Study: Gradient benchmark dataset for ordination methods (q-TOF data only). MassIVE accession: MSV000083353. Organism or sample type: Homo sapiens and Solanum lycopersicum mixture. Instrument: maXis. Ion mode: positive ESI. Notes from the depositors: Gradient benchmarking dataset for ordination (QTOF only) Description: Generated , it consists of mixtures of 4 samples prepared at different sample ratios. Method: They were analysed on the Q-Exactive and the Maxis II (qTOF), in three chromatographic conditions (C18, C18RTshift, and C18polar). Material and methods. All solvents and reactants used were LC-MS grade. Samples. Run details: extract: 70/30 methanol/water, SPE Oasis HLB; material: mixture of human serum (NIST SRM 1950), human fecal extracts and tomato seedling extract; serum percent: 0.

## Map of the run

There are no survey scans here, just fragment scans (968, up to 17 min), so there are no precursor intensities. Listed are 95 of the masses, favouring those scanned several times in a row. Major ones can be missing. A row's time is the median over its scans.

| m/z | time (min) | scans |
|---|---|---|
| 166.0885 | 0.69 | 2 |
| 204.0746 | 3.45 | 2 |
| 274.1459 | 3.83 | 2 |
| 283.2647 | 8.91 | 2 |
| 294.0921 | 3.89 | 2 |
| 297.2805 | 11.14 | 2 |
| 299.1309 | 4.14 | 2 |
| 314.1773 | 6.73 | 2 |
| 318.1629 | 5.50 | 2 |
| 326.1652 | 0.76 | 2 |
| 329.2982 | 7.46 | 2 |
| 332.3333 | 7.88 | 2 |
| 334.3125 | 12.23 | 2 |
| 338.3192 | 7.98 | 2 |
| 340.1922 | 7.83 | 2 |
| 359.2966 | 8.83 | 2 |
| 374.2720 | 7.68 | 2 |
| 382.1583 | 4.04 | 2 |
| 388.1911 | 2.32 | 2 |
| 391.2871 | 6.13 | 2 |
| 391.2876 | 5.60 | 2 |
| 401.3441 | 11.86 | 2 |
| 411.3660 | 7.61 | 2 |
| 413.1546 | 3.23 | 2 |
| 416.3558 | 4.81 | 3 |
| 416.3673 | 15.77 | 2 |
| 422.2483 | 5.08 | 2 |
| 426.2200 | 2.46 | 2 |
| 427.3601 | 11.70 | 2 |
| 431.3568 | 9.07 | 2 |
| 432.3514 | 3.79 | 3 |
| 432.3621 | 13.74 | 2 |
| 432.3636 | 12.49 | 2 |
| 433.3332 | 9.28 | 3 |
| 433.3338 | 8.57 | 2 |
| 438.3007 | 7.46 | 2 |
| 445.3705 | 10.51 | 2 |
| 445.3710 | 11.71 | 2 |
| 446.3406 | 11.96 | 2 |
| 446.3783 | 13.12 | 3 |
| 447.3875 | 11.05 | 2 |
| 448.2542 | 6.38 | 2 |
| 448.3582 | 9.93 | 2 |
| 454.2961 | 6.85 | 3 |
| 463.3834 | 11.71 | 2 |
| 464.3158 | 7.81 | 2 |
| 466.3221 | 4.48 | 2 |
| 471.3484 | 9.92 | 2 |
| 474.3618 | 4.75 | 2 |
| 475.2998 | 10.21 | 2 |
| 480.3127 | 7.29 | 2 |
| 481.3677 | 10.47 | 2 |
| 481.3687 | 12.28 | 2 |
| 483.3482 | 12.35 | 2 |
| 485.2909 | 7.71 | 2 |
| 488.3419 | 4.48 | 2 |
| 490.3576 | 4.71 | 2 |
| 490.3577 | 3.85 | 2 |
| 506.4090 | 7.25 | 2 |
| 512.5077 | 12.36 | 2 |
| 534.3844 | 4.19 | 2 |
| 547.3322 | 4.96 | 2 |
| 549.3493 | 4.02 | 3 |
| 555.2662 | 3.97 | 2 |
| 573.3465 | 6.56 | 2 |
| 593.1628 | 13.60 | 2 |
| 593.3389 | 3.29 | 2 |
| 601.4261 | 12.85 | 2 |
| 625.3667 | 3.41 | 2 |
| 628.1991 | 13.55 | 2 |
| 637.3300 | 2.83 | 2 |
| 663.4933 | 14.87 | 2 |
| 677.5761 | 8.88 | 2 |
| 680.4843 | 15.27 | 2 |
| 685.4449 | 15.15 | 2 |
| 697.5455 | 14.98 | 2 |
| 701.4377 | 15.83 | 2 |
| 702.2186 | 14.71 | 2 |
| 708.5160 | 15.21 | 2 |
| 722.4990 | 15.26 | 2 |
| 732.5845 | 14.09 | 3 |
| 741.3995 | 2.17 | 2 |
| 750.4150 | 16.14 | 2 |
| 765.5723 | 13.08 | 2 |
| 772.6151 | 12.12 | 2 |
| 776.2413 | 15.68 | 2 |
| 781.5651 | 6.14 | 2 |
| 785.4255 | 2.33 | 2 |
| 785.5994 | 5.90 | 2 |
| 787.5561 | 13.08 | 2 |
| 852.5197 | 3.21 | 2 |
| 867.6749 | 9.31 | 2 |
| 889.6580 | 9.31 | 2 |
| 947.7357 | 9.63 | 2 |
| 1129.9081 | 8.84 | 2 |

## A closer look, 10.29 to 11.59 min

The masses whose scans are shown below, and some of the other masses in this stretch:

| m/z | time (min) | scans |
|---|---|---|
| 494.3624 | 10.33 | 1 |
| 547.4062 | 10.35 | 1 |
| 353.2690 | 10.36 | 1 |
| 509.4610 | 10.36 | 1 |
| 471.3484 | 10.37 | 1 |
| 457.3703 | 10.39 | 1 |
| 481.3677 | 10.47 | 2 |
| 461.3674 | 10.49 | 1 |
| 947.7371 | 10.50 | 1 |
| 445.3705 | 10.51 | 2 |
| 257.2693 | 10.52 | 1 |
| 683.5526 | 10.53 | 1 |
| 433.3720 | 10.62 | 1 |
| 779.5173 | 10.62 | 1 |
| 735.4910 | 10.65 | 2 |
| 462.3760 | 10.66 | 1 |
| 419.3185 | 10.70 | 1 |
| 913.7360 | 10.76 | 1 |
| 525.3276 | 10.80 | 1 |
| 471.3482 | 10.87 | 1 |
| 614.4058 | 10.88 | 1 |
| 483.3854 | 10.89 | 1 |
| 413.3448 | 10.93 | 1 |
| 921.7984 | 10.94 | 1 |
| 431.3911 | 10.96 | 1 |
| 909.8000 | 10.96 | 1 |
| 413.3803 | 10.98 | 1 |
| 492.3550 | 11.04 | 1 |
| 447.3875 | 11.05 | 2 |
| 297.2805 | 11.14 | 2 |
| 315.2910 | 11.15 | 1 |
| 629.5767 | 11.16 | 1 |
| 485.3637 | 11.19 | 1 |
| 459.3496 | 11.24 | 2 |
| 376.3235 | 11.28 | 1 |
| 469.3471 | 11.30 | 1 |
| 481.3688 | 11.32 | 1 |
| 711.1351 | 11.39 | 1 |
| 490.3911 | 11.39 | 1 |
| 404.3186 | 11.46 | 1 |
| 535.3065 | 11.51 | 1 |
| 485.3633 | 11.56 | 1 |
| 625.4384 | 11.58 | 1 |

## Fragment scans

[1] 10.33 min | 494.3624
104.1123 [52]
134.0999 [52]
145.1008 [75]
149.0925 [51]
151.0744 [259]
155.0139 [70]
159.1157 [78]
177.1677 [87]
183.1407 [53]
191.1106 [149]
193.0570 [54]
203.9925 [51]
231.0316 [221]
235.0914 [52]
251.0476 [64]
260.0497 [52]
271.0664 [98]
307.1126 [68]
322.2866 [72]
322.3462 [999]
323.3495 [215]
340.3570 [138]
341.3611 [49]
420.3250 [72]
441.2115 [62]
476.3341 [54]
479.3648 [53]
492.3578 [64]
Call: A weak lead: LPE O-20:1, C25H52NO6P, [M+H]+. (p = 0.53).
Peaks: m/z 340.3570 C22H46NO+ | m/z 322.3462 C22H44N+ | m/z 159.1157 C12H15+ | m/z 151.0744 C9H11O2+ | m/z 145.1008 C11H13+

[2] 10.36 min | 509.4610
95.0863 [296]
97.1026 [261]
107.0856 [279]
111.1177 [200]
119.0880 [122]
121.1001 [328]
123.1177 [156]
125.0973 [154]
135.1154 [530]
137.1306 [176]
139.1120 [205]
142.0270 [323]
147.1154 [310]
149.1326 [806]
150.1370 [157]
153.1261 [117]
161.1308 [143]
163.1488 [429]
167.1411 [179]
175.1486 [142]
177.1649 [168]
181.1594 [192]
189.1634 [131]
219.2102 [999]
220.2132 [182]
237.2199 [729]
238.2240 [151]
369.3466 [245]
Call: Composition C32H61O4+; not identified further. A better scan would help confirm this.

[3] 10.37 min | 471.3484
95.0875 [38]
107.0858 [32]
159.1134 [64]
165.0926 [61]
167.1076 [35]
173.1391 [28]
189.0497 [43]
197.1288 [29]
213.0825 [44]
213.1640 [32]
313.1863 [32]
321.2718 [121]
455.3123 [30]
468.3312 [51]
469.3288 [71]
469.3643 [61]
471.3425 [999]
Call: By mass alone: 173.1391 C7H17N4O+, 107.0858 C8H11+. No formula scored well. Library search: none.

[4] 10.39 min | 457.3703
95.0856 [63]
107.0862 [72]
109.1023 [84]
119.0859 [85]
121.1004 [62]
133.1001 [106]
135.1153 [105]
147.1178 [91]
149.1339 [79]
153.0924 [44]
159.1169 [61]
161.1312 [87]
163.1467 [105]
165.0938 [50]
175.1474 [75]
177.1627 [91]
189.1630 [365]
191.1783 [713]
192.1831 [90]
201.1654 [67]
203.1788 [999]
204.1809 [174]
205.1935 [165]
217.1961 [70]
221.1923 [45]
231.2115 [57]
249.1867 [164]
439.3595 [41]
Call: Ion formula probably C30H49O3+. Another ion of the same compound would help confirm this. (p = 0.80).
Peaks: m/z 203.1788 C15H23+ | m/z 191.1783 C14H23+ | m/z 189.1630 C14H21+ | m/z 177.1627 C13H21+ | m/z 175.1474 C13H19+ | m/z 161.1312 C12H17+ | m/z 159.1169 C12H15+ | m/z 133.1001 C10H13+ | m/z 121.1004 C9H13+ | m/z 119.0859 C9H11+ | m/z 107.0862 C8H11+ | m/z 95.0856 C7H11+

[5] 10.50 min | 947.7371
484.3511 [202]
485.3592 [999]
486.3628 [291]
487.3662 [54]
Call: Ion formula probably C58H100NaO8+. Another ion of the same compound would help confirm this. (p = 0.62).
Peaks: m/z 484.3511 C29H49NaO4+•

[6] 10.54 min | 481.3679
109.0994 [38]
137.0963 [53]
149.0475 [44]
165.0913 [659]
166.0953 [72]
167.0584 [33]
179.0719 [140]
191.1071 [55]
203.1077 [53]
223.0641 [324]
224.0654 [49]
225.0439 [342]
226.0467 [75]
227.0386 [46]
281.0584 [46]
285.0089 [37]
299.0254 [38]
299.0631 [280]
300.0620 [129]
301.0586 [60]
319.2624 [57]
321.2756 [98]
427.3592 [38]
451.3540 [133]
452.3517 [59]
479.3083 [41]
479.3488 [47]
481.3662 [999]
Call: Reads as siloxane background ion. (p = 0.95)

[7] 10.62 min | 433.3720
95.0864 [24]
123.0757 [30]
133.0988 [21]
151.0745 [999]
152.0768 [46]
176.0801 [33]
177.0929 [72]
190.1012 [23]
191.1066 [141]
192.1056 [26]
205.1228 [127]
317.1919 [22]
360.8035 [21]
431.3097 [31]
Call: Candidate ion formulas, none certain: C28H49O3+, score 0.52. If right, neutral C28H48O3, [M+H]+. If C28H49O3+: peaks explained: 205.1228 C13H17O2+, 191.1066 C12H15O2+, 151.0745 C9H11O2+. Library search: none.

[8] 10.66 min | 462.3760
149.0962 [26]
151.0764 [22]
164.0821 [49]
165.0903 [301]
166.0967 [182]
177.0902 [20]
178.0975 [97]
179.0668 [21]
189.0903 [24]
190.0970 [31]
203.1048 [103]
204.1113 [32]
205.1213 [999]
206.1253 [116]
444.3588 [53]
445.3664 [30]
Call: By mass alone: 166.0967 C8H12N3O+. Candidate ion formulas, none certain: C25H53NO4P+, score 0.08. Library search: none.

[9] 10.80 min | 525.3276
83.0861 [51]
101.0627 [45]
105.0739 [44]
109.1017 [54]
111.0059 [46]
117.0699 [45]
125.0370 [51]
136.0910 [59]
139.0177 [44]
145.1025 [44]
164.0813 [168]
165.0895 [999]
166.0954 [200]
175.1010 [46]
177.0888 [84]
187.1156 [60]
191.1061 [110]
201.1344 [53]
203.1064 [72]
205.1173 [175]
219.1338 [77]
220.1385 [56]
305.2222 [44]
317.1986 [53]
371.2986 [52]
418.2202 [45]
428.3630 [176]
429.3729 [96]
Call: By mass alone: 109.1017 C8H13+, 83.0861 C6H11+. No formula scored well. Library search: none.

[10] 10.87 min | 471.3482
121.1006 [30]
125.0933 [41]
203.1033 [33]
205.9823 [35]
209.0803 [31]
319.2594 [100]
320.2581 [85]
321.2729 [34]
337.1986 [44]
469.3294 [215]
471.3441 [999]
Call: Ion formula probably C28H48NaO4+.

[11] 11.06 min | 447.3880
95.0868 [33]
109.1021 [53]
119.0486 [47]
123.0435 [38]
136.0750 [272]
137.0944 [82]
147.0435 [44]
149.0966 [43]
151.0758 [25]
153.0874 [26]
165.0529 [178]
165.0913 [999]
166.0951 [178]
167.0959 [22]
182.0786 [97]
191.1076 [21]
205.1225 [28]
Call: By mass alone: 165.0913 C10H13O2+. Candidate ion formulas, none certain: C29H51O3+, score 0.31. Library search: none.

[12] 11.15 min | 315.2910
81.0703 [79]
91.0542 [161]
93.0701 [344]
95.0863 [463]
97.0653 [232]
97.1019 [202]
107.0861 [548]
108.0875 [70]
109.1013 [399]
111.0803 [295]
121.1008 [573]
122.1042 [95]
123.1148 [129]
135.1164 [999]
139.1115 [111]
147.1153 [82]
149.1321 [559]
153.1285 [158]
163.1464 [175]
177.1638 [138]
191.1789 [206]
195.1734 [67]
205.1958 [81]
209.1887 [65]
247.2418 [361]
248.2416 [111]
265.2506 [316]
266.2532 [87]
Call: Likely formula C19H38O3 ([M+H]+, ion C19H39O3+). (p = 0.99). Likely class: Fatty Acyls.
Peaks: m/z 247.2418 C18H31+ | m/z 149.1321 C11H17+ | m/z 139.1115 C9H15O+ | m/z 135.1164 C10H15+ | m/z 121.1008 C9H13+ | m/z 111.0803 C7H11O+ | m/z 109.1013 C8H13+ | m/z 107.0861 C8H11+ | m/z 97.1019 C7H13+ | m/z 97.0653 C6H9O+ | m/z 93.0701 C7H9+ | m/z 91.0542 C7H7+ | m/z 81.0703 C6H9+

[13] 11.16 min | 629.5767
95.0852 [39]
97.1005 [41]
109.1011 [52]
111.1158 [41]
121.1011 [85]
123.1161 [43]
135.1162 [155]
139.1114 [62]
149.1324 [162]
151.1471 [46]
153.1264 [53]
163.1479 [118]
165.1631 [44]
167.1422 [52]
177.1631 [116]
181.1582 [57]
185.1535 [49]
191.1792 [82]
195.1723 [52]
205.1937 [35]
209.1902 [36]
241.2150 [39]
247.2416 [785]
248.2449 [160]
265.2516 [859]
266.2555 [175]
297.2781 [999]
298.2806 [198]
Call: Composition C38H77O6+; not identified further. (p = 0.99). Likely class: Fatty Acyls.
Peaks: m/z 297.2781 C19H37O2+ | m/z 265.2516 C18H33O+ | m/z 247.2416 C18H31+ | m/z 191.1792 C14H23+ | m/z 185.1535 C11H21O2+ | m/z 181.1582 C12H21O+ | m/z 177.1631 C13H21+ | m/z 167.1422 C11H19O+ | m/z 165.1631 C12H21+ | m/z 163.1479 C12H19+ | m/z 153.1264 C10H17O+ | m/z 151.1471 C11H19+ | m/z 149.1324 C11H17+ | m/z 139.1114 C9H15O+ | m/z 135.1162 C10H15+ | m/z 123.1161 C9H15+ | m/z 121.1011 C9H13+ | m/z 111.1158 C8H15+ | m/z 109.1011 C8H13+ | m/z 97.1005 C7H13+

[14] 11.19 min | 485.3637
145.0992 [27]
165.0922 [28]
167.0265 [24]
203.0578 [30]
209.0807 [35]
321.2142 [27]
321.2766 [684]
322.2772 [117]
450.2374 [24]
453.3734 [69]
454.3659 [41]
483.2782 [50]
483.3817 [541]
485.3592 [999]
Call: Ion formula probably C29H50NaO4+. Another ion of the same compound would help confirm this.

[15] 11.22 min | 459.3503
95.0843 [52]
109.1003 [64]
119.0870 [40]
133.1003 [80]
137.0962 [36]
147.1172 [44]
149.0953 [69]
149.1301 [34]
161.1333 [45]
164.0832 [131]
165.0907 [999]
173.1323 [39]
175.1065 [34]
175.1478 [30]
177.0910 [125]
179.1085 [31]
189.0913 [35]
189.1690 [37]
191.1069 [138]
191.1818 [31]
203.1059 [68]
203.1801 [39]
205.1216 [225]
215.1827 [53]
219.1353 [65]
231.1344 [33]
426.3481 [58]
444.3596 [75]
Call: Likely formula C29H46O4 ([M+H]+, ion C29H47O4+). (p = 0.79). Likely class: Prenol lipids.
Peaks: m/z 205.1216 C13H17O2+ | m/z 203.1059 C13H15O2+ | m/z 191.1069 C12H15O2+ | m/z 177.0910 C11H13O2+ | m/z 165.0907 C10H13O2+ | m/z 164.0832 C10H12O2+• | m/z 149.0953 C10H13O+ | m/z 147.1172 C11H15+ | m/z 133.1003 C10H13+ | m/z 109.1003 C8H13+

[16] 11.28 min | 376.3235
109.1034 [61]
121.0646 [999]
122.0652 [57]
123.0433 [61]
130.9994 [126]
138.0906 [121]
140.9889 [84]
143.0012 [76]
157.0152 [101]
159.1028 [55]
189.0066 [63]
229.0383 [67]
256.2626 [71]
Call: [M+H]+ of C24H41NO2; a weak lead is N-[2-(4-hydroxyphenyl)ethyl]hexadecanamide, CCCCCCCCCCCCCCCC(=O)NCCc1ccc(O)cc1 or something close to it. A better scan would help confirm this. (p = 0.56).
Structure candidates for C24H41NO2 [M+H]+, most likely first: N-[2-(4-hydroxyphenyl)ethyl]hexadecanamide, CCCCCCCCCCCCCCCC(=O)NCCc1ccc(O)cc1 32% | other 68%
Peaks: m/z 256.2626 C16H34NO+ | m/z 138.0906 C8H12NO+ | m/z 123.0433 C7H7O2+ | m/z 121.0646 C8H9O+

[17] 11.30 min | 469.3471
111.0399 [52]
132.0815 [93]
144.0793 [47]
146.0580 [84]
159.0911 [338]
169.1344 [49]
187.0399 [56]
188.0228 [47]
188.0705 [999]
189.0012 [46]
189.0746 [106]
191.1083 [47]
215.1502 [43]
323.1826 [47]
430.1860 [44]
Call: Ion formula probably C29H45N2O3+. A better scan would help confirm this. (p = 0.71).
Peaks: m/z 188.0705 C11H10NO2+ | m/z 159.0911 C10H11N2+ | m/z 132.0815 C9H10N+

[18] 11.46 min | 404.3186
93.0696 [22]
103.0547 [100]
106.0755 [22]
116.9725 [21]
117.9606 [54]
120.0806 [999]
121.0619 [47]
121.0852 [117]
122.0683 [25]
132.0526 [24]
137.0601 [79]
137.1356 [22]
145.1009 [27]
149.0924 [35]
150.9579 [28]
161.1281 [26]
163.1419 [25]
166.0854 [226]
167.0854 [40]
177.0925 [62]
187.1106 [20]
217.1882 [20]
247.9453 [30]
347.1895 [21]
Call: C25H41NO3, [M+H]+: Phe-C16:0 or an isomer (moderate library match). CCCCCCCCCCCCCCCC(=O)NC(Cc1ccccc1)C(=O)O Could also be PABA-C18:0.
Peaks: m/z 167.0854 C13H11+ | m/z 166.0854 C9H12NO2+ | m/z 120.0806 C8H10N+ | m/z 103.0547 C8H7+

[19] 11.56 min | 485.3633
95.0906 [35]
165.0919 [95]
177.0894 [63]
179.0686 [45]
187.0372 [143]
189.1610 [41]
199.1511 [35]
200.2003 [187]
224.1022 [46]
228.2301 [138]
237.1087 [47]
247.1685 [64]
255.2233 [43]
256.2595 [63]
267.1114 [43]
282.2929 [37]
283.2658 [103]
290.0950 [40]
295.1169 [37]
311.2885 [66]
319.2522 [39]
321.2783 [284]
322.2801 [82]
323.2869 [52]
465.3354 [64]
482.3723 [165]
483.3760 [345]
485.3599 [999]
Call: Ion formula probably C29H50NaO4+. Another ion of the same compound would help confirm this.

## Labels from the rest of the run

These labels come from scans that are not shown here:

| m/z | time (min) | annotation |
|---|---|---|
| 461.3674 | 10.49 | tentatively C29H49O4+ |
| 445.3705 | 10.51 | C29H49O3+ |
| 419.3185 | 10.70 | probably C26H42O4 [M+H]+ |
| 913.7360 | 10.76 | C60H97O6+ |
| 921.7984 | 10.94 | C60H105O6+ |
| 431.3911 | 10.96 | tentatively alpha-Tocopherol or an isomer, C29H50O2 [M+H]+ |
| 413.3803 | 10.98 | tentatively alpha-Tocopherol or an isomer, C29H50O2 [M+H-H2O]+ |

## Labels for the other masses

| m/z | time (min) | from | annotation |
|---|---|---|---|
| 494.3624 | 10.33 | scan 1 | tentatively LPE O-20:1, C25H52NO6P [M+H]+ |
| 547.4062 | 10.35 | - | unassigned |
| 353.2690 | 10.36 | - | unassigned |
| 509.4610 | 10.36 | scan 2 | probably C32H61O4+ |
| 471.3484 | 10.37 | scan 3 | unassigned |
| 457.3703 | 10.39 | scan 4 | tentatively C30H49O3+ |
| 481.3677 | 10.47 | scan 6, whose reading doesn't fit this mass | unassigned |
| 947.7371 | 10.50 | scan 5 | tentatively C58H100NaO8+ |
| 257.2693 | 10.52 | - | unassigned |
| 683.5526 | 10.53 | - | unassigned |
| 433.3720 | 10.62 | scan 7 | unassigned |
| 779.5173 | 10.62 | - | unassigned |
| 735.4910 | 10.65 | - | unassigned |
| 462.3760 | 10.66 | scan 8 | unassigned |
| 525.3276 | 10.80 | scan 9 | unassigned |
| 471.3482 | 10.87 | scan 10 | tentatively C28H48NaO4+ |
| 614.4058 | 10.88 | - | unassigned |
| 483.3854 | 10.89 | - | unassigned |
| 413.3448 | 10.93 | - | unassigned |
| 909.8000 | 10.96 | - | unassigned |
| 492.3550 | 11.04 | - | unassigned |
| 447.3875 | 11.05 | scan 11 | unassigned |
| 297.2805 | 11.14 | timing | probably [M+H-H2O]+ of the molecule that gives 315.2910 (C19H38O3) |
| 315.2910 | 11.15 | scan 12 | probably C19H38O3 [M+H]+ |
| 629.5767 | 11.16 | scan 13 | C38H77O6+ |
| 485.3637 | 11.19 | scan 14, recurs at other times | tentatively C29H50NaO4+ (perhaps background, or a peak's tail) |
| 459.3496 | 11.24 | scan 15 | probably C29H46O4 [M+H]+ |
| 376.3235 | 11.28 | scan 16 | tentatively N-[2-(4-hydroxyphenyl)ethyl]hexadecanamide or an isomer, C24H41NO2 [M+H]+ |
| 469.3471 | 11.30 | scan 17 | tentatively C29H45N2O3+ |
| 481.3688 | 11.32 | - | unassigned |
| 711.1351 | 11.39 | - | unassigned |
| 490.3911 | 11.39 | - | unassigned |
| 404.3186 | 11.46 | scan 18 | tentatively Phe-C16:0 or an isomer, C25H41NO3 [M+H]+ |
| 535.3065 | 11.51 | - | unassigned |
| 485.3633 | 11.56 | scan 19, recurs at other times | tentatively C29H50NaO4+ (perhaps background, or a peak's tail) |
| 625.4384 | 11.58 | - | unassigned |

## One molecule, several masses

- At 11.15 min, 2 masses probably come from one molecule, C19H38O3: 315.2910 [M+H]+ and 297.2805 [M+H-H2O]+.